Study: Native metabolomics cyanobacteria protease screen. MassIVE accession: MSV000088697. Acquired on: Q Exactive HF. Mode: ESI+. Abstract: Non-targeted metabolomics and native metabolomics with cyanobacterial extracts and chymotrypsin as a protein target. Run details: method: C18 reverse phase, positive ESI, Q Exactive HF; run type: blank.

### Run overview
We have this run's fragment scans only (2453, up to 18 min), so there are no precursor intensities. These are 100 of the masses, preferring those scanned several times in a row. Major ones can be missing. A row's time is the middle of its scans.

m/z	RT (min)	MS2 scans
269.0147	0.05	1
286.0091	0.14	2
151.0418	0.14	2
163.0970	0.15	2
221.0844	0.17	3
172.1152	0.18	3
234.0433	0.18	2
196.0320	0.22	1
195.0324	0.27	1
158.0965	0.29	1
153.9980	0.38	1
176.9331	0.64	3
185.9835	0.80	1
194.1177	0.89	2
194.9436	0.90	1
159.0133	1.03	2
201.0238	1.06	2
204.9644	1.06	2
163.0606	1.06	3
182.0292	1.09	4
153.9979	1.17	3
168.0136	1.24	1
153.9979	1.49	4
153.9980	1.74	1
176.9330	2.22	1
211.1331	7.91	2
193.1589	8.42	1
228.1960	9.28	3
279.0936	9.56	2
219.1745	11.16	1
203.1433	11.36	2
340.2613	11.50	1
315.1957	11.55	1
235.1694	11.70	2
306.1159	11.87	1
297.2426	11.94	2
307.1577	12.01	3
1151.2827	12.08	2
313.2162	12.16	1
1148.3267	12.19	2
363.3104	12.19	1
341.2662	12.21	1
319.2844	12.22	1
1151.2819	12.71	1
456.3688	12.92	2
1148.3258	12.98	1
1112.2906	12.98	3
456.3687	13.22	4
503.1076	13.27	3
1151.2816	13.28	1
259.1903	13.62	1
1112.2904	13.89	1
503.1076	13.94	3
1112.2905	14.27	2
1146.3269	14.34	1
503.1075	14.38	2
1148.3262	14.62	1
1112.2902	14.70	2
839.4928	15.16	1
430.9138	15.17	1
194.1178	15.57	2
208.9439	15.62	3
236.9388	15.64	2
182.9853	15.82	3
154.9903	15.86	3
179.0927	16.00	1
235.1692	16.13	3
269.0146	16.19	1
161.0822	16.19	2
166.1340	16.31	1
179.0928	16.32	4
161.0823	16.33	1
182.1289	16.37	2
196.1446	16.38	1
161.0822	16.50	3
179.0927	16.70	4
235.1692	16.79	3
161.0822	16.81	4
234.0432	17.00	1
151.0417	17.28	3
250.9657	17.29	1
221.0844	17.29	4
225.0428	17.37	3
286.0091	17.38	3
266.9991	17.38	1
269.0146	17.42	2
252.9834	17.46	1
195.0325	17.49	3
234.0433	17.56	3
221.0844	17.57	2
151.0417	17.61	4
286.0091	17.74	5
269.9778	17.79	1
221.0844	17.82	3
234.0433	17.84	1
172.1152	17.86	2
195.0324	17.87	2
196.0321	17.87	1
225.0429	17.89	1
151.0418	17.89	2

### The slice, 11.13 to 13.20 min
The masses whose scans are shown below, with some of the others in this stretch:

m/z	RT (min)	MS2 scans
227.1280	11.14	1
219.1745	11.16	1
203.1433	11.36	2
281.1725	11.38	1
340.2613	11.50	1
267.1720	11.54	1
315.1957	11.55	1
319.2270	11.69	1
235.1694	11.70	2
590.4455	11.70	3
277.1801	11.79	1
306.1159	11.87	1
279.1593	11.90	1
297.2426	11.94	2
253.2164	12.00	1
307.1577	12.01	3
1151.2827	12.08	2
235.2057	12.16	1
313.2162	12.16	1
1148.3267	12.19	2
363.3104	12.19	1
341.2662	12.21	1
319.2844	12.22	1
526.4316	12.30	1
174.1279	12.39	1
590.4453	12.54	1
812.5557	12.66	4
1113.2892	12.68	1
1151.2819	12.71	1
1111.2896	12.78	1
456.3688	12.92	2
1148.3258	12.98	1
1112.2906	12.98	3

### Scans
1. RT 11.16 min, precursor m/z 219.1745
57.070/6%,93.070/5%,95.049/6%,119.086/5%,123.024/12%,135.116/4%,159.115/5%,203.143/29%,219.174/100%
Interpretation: The ion is C15H23O+.
Peaks:
57.070 C4H9+
93.070 C7H9+
95.049 C6H7O+
119.086 C9H11+
135.116 C10H15+ loss of C5H8O
203.143 C14H19O+ loss of CH4
219.174 C15H23O+ precursor

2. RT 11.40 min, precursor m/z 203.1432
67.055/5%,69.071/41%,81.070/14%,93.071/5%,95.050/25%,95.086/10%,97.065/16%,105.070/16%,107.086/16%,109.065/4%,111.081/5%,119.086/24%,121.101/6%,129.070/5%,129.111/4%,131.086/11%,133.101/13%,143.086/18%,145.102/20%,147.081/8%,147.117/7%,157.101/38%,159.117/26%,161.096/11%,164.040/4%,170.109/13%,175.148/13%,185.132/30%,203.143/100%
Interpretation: The ion is C14H19O+.
Peaks:
67.055 C5H7+
69.071 C5H9+
81.070 C6H9+
93.071 C7H9+
95.050 C6H7O+
95.086 C7H11+
97.065 C6H9O+
105.070 C8H9+ loss of C6H10O
107.086 C8H11+ loss of C6H8O
109.065 C7H9O+ loss of C7H10
111.081 C7H11O+ loss of C7H8
119.086 C9H11+ loss of C5H8O
121.101 C9H13+ loss of C5H6O
129.070 C10H9+ loss of C4H10O
131.086 C10H11+ loss of C4H8O
133.101 C10H13+ loss of C4H6O
143.086 C11H11+ loss of C3H8O
145.102 C11H13+ loss of C3H6O
147.081 C10H11O+ loss of C4H8
147.117 C11H15+ loss of C3H4O
157.101 C12H13+ loss of C2H6O
159.117 C12H15+ loss of C2H4O
161.096 C11H13O+ loss of C3H6
170.109 C13H14+•
175.148 C13H19+ loss of CO
185.132 C14H17+ loss of H2O
203.143 C14H19O+ precursor

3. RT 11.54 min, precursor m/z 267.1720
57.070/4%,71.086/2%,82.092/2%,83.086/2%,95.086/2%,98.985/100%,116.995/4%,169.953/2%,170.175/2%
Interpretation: Tentatively Tributyl phosphate, CCCCOP(=O)(OCCCC)OCCCC or a related isomer (C12H27O4P, [M+H]+). Likely class: Organic phosphoric acids and derivatives.
Peaks:
57.070 C4H9+
98.985 H4O4P+
Structure candidates for C12H27O4P [M+H]+, most likely first:
Tributyl phosphate, CCCCOP(=O)(OCCCC)OCCCC, p=46%
Triisobutyl phosphate, CC(C)COP(=O)(OCC(C)C)OCC(C)C, p=13%
something else, p=41%

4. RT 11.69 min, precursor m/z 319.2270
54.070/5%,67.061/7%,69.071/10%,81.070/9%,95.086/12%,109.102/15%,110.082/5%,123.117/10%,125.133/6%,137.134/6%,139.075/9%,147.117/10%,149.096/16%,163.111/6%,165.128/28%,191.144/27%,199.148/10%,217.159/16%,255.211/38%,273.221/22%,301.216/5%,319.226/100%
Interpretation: Likely formula C20H30O3 ([M+H]+, ion C20H31O3+).
Peaks:
69.071 C5H9+
81.070 C6H9+
95.086 C7H11+
109.102 C8H13+
123.117 C9H15+
125.133 C9H17+
137.134 C10H17+
139.075 C8H11O2+
147.117 C11H15+
149.096 C10H13O+
163.111 C11H15O+
165.128 C11H17O+
191.144 C13H19O+
199.148 C15H19+
217.159 C15H21O+
255.211 C19H27+ loss of CH2O2 + H2O
301.216 C20H29O2+ loss of H2O
319.226 C20H31O3+ precursor

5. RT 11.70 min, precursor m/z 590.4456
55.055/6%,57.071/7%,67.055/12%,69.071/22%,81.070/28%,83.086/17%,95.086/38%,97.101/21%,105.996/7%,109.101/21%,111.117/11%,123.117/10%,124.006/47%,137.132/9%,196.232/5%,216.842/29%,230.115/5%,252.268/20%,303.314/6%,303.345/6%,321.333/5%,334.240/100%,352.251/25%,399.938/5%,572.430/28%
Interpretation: Likely formula C32H63NO6S ([M+H]+, ion C32H64NO6S+). Likely class: Fatty Acyls.
Peaks:
55.055 C4H7+
57.071 C4H9+
67.055 C5H7+
69.071 C5H9+
81.070 C6H9+
83.086 C6H11+
95.086 C7H11+
97.101 C7H13+
105.996 C2H4NO2S+
109.101 C8H13+
111.117 C8H15+
123.117 C9H15+
124.006 C2H6NO3S+
137.132 C10H17+

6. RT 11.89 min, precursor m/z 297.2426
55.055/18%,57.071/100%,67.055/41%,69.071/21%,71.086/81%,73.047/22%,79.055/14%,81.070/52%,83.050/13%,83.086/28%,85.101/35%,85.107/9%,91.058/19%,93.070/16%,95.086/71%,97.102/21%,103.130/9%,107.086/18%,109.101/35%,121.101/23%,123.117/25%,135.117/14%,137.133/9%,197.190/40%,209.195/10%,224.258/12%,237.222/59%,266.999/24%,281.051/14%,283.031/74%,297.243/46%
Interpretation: The ion is C18H33O3+.
Peaks:
55.055 C4H7+
57.071 C4H9+
67.055 C5H7+
69.071 C5H9+
71.086 C5H11+
79.055 C6H7+
81.070 C6H9+
83.050 C5H7O+
83.086 C6H11+
85.101 C6H13+
93.070 C7H9+
95.086 C7H11+
97.102 C7H13+
107.086 C8H11+
109.101 C8H13+
121.101 C9H13+
123.117 C9H15+
135.117 C10H15+
137.133 C10H17+
197.190 C13H25O+
237.222 C16H29O+ loss of C2H4O2
297.243 C18H33O3+ precursor

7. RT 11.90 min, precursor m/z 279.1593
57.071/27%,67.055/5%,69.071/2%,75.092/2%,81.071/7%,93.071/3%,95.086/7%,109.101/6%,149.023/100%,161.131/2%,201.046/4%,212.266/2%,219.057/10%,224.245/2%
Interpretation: C16H22O4, [M+H]+: Dibutyl phthalate or an isomer (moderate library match). CCCCOC(=O)c1ccccc1C(=O)OCCCC. Class: Benzene and substituted derivatives.
Peaks:
57.071 C4H9+
67.055 C5H7+
69.071 C5H9+
81.071 C6H9+
95.086 C7H11+
109.101 C8H13+
149.023 C8H5O3+

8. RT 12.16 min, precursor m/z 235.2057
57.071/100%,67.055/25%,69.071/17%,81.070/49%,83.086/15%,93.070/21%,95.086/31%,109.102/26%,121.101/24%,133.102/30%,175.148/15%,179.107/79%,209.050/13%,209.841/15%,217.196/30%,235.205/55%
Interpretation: The ion is C16H27O+.
Peaks:
57.071 C4H9+
67.055 C5H7+
69.071 C5H9+
81.070 C6H9+
83.086 C6H11+
93.070 C7H9+
95.086 C7H11+
109.102 C8H13+
121.101 C9H13+
133.102 C10H13+
175.148 C13H19+ loss of C3H8O
217.196 C16H25+ loss of H2O
235.205 C16H27O+ precursor

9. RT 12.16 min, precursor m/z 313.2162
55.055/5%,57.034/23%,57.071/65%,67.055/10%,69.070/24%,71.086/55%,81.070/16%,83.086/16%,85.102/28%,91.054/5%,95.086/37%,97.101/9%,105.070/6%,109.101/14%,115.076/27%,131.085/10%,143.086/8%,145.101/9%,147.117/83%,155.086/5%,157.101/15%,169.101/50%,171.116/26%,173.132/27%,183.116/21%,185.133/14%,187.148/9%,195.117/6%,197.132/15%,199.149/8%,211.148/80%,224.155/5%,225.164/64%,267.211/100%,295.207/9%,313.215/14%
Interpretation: The ion is C21H29O2+.
Peaks:
55.055 C4H7+
57.034 C3H5O+
57.071 C4H9+
67.055 C5H7+
69.070 C5H9+
71.086 C5H11+
81.070 C6H9+
83.086 C6H11+
85.102 C6H13+
91.054 C7H7+
95.086 C7H11+
97.101 C7H13+
105.070 C8H9+
109.101 C8H13+
115.076 C6H11O2+
131.085 C10H11+
143.086 C11H11+
145.101 C11H13+
147.117 C11H15+
155.086 C12H11+
157.101 C12H13+
169.101 C13H13+
173.132 C13H17+
185.133 C14H17+
187.148 C14H19+
195.117 C15H15+
199.149 C15H19+
211.148 C16H19+
225.164 C17H21+ loss of C4H8O2
267.211 C20H27+ loss of CH2O2
295.207 C21H27O+ loss of H2O
313.215 C21H29O2+ precursor

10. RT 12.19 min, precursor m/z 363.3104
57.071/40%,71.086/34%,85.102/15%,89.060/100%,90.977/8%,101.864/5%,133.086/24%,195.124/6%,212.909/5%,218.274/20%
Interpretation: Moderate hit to 3,6,9,12-Tetraoxatetracosan-1-ol, CCCCCCCCCCCCOCCOCCOCCOCCO; C20H42O5 as [M+H]+. The formula is firmer than the structure. Chain, branch and double-bond positions are not determined.
Peaks:
57.071 C4H9+
71.086 C5H11+
85.102 C6H13+
195.124 C8H19O5+

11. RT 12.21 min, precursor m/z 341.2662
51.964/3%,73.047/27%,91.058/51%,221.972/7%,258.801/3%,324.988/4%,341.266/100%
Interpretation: The ion is C18H38NaO4+. This ion alone may not settle the call.

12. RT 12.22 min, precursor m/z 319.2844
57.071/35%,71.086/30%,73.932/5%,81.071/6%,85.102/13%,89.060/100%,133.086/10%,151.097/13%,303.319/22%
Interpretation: C18H38O4, seen as [M+H]+. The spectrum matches Triethylene Glycol Monododecyl Ether, CCCCCCCCCCCCOCCOCCOCCO (MSI level 2). The spectrum does not place double bonds or branches.
Peaks:
57.071 C4H9+
71.086 C5H11+
85.102 C6H13+
151.097 C6H15O4+

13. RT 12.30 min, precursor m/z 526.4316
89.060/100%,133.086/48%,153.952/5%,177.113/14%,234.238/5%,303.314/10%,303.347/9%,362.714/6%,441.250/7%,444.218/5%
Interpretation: Likely formula C27H56O8 ([M+NH4]+, ion C27H60NO8+). Likely class: Organooxygen compounds.
Structure candidates for C27H56O8 [M+NH4]+, most likely first:
CCCCCCCCCCCCCOCCOCCOCCOCCOCCOCCOCCO, p=19%
CCCCCCCCCCCC(C)OCCOCCOCCOCCOCCOCCOCCO (in silico), p=10%
something else, p=71%

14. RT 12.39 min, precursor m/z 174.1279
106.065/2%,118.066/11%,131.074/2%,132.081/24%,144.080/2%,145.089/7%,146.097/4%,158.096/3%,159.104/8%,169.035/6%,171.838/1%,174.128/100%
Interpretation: Likely 2,2,4-Trimethyl-1,2-dihydroquinoline, CC1=CC(C)(C)Nc2ccccc21 (C12H15N, [M+H]+). Likely class: Quinolines and derivatives.
Peaks:
106.065 C7H8N+ loss of C5H8
118.066 C8H8N+ loss of C4H8
132.081 C9H10N+ loss of C3H6
145.089 C10H11N+•
146.097 C10H12N+ loss of C2H4
158.096 C11H12N+ loss of CH4
159.104 C11H13N+•
174.128 C12H16N+ precursor
Structure candidates for C12H15N [M+H]+, most likely first:
2,2,4-Trimethyl-1,2-dihydroquinoline, CC1=CC(C)(C)Nc2ccccc21, p=86%
something else, p=14%

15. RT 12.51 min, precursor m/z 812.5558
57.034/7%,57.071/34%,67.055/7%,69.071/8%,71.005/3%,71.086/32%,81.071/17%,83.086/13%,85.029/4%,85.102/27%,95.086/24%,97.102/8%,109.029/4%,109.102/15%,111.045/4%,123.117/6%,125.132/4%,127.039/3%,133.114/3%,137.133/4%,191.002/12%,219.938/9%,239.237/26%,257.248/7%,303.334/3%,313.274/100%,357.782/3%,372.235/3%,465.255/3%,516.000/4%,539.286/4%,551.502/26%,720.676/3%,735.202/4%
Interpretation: SQDG 16:0_16:0, C41H78O12S, [M+NH4]+; sulfoquinovosyldiacylglycerol by its class-specific fragments.
Peaks:
57.034 C3H5O+
57.071 C4H9+
67.055 C5H7+
69.071 C5H9+
71.086 C5H11+
81.071 C6H9+
83.086 C6H11+
85.029 C4H5O2+
85.102 C6H13+
95.086 C7H11+
97.102 C7H13+
109.102 C8H13+
123.117 C9H15+
191.002 C6H7O5S+
239.237 C16H31O+
257.248 C16H33O2+
313.274 C19H37O3+

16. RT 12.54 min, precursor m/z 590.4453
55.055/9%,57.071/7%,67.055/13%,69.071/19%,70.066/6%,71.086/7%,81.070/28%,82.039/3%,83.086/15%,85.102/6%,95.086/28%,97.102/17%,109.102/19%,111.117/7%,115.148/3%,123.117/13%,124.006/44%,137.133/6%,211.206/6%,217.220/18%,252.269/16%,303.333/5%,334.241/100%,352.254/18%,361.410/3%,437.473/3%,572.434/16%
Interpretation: Likely formula C32H63NO6S ([M+H]+, ion C32H64NO6S+). Likely class: Fatty Acyls.
Peaks:
55.055 C4H7+
57.071 C4H9+
67.055 C5H7+
69.071 C5H9+
70.066 C4H8N+
71.086 C5H11+
81.070 C6H9+
83.086 C6H11+
85.102 C6H13+
95.086 C7H11+
97.102 C7H13+
109.102 C8H13+
111.117 C8H15+
123.117 C9H15+
124.006 C2H6NO3S+
137.133 C10H17+
211.206 C14H27O+
252.269 C17H34N+
352.254 C17H38NO4S+

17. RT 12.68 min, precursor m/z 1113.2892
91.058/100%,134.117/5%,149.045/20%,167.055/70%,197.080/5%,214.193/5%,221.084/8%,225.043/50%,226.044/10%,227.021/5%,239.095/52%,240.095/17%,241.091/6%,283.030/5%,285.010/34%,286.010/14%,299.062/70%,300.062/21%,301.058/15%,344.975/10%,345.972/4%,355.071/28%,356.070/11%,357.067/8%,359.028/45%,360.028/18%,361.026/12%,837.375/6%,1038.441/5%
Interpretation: Likely siloxane background ion.

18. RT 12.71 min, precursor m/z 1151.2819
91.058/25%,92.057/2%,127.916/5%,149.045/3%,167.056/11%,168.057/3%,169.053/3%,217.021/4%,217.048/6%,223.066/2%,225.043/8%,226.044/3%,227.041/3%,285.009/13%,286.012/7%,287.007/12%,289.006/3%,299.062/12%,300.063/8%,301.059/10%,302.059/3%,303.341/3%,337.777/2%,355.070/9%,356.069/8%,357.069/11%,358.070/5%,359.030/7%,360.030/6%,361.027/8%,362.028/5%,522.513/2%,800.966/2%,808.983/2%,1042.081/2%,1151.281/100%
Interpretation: Low-mass fragments fit 149.045 C5H9O5+.

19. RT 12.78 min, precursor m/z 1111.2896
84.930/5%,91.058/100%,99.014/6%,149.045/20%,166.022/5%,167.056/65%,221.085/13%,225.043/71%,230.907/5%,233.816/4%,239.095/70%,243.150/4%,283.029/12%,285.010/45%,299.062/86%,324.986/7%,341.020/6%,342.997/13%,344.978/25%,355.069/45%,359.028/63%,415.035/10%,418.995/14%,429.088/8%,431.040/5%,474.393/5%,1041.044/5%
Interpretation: Likely siloxane background ion.

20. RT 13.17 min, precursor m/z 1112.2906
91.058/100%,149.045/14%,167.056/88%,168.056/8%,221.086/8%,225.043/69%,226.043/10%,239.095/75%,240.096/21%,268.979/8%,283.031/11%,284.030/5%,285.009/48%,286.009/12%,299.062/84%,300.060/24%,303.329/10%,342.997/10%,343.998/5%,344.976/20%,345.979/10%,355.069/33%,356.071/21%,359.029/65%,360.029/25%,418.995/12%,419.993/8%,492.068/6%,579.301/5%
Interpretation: Likely siloxane background ion.

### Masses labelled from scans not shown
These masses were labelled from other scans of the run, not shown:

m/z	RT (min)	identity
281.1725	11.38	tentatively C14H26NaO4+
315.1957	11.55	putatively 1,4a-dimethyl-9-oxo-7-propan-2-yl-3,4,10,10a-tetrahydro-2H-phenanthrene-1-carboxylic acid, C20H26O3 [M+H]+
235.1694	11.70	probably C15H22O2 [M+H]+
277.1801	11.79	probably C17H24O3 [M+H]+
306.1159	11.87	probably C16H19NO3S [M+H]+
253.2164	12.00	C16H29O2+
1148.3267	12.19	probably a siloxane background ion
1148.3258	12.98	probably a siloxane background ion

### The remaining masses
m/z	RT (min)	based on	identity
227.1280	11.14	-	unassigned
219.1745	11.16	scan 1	C15H23O+
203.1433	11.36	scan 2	C14H19O+
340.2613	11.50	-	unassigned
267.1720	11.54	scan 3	tentatively Tributyl phosphate or an isomer, C12H27O4P [M+H]+, usually a lab contaminant
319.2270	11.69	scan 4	probably C20H30O3 [M+H]+
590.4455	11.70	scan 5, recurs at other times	probably C32H63NO6S [M+H]+ (perhaps background, or a peak's tail)
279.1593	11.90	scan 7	tentatively Dibutyl phthalate or an isomer, C16H22O4 [M+H]+, usually a lab contaminant
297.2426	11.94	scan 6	C18H33O3+
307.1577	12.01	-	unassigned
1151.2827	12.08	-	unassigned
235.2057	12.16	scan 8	C16H27O+
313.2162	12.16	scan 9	C21H29O2+
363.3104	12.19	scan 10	tentatively 3,6,9,12-Tetraoxatetracosan-1-ol or an isomer, C20H42O5 [M+H]+, usually a lab contaminant
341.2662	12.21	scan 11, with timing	probably [M+Na]+ of the molecule that gives 319.2844 (putatively Triethylene Glycol Monododecyl Ether or an isomer), usually a lab contaminant
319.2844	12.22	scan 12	putatively Triethylene Glycol Monododecyl Ether or an isomer, C18H38O4 [M+H]+, usually a lab contaminant
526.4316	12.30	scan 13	probably C27H56O8 [M+NH4]+
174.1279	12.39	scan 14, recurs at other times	likely 2,2,4-Trimethyl-1,2-dihydroquinoline, C12H15N [M+H]+, usually a lab contaminant (perhaps background, or a peak's tail)
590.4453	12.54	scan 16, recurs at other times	probably C32H63NO6S [M+H]+ (perhaps background, or a peak's tail)
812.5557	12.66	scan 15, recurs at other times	SQDG 16:0_16:0, C41H78O12S [M+NH4]+ (perhaps background, or a peak's tail)
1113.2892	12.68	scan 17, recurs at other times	probably a siloxane background ion (perhaps background, or a peak's tail)
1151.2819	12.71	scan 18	unassigned
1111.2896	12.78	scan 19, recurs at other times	probably a siloxane background ion (perhaps background, or a peak's tail)
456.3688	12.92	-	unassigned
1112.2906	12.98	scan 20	probably a siloxane background ion

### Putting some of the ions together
- At 12.22 min, 2 masses probably come from one molecule, putatively Triethylene Glycol Monododecyl Ether or an isomer (C18H38O4), usually a lab contaminant: 319.2844 [M+H]+ and 341.2662 [M+Na]+.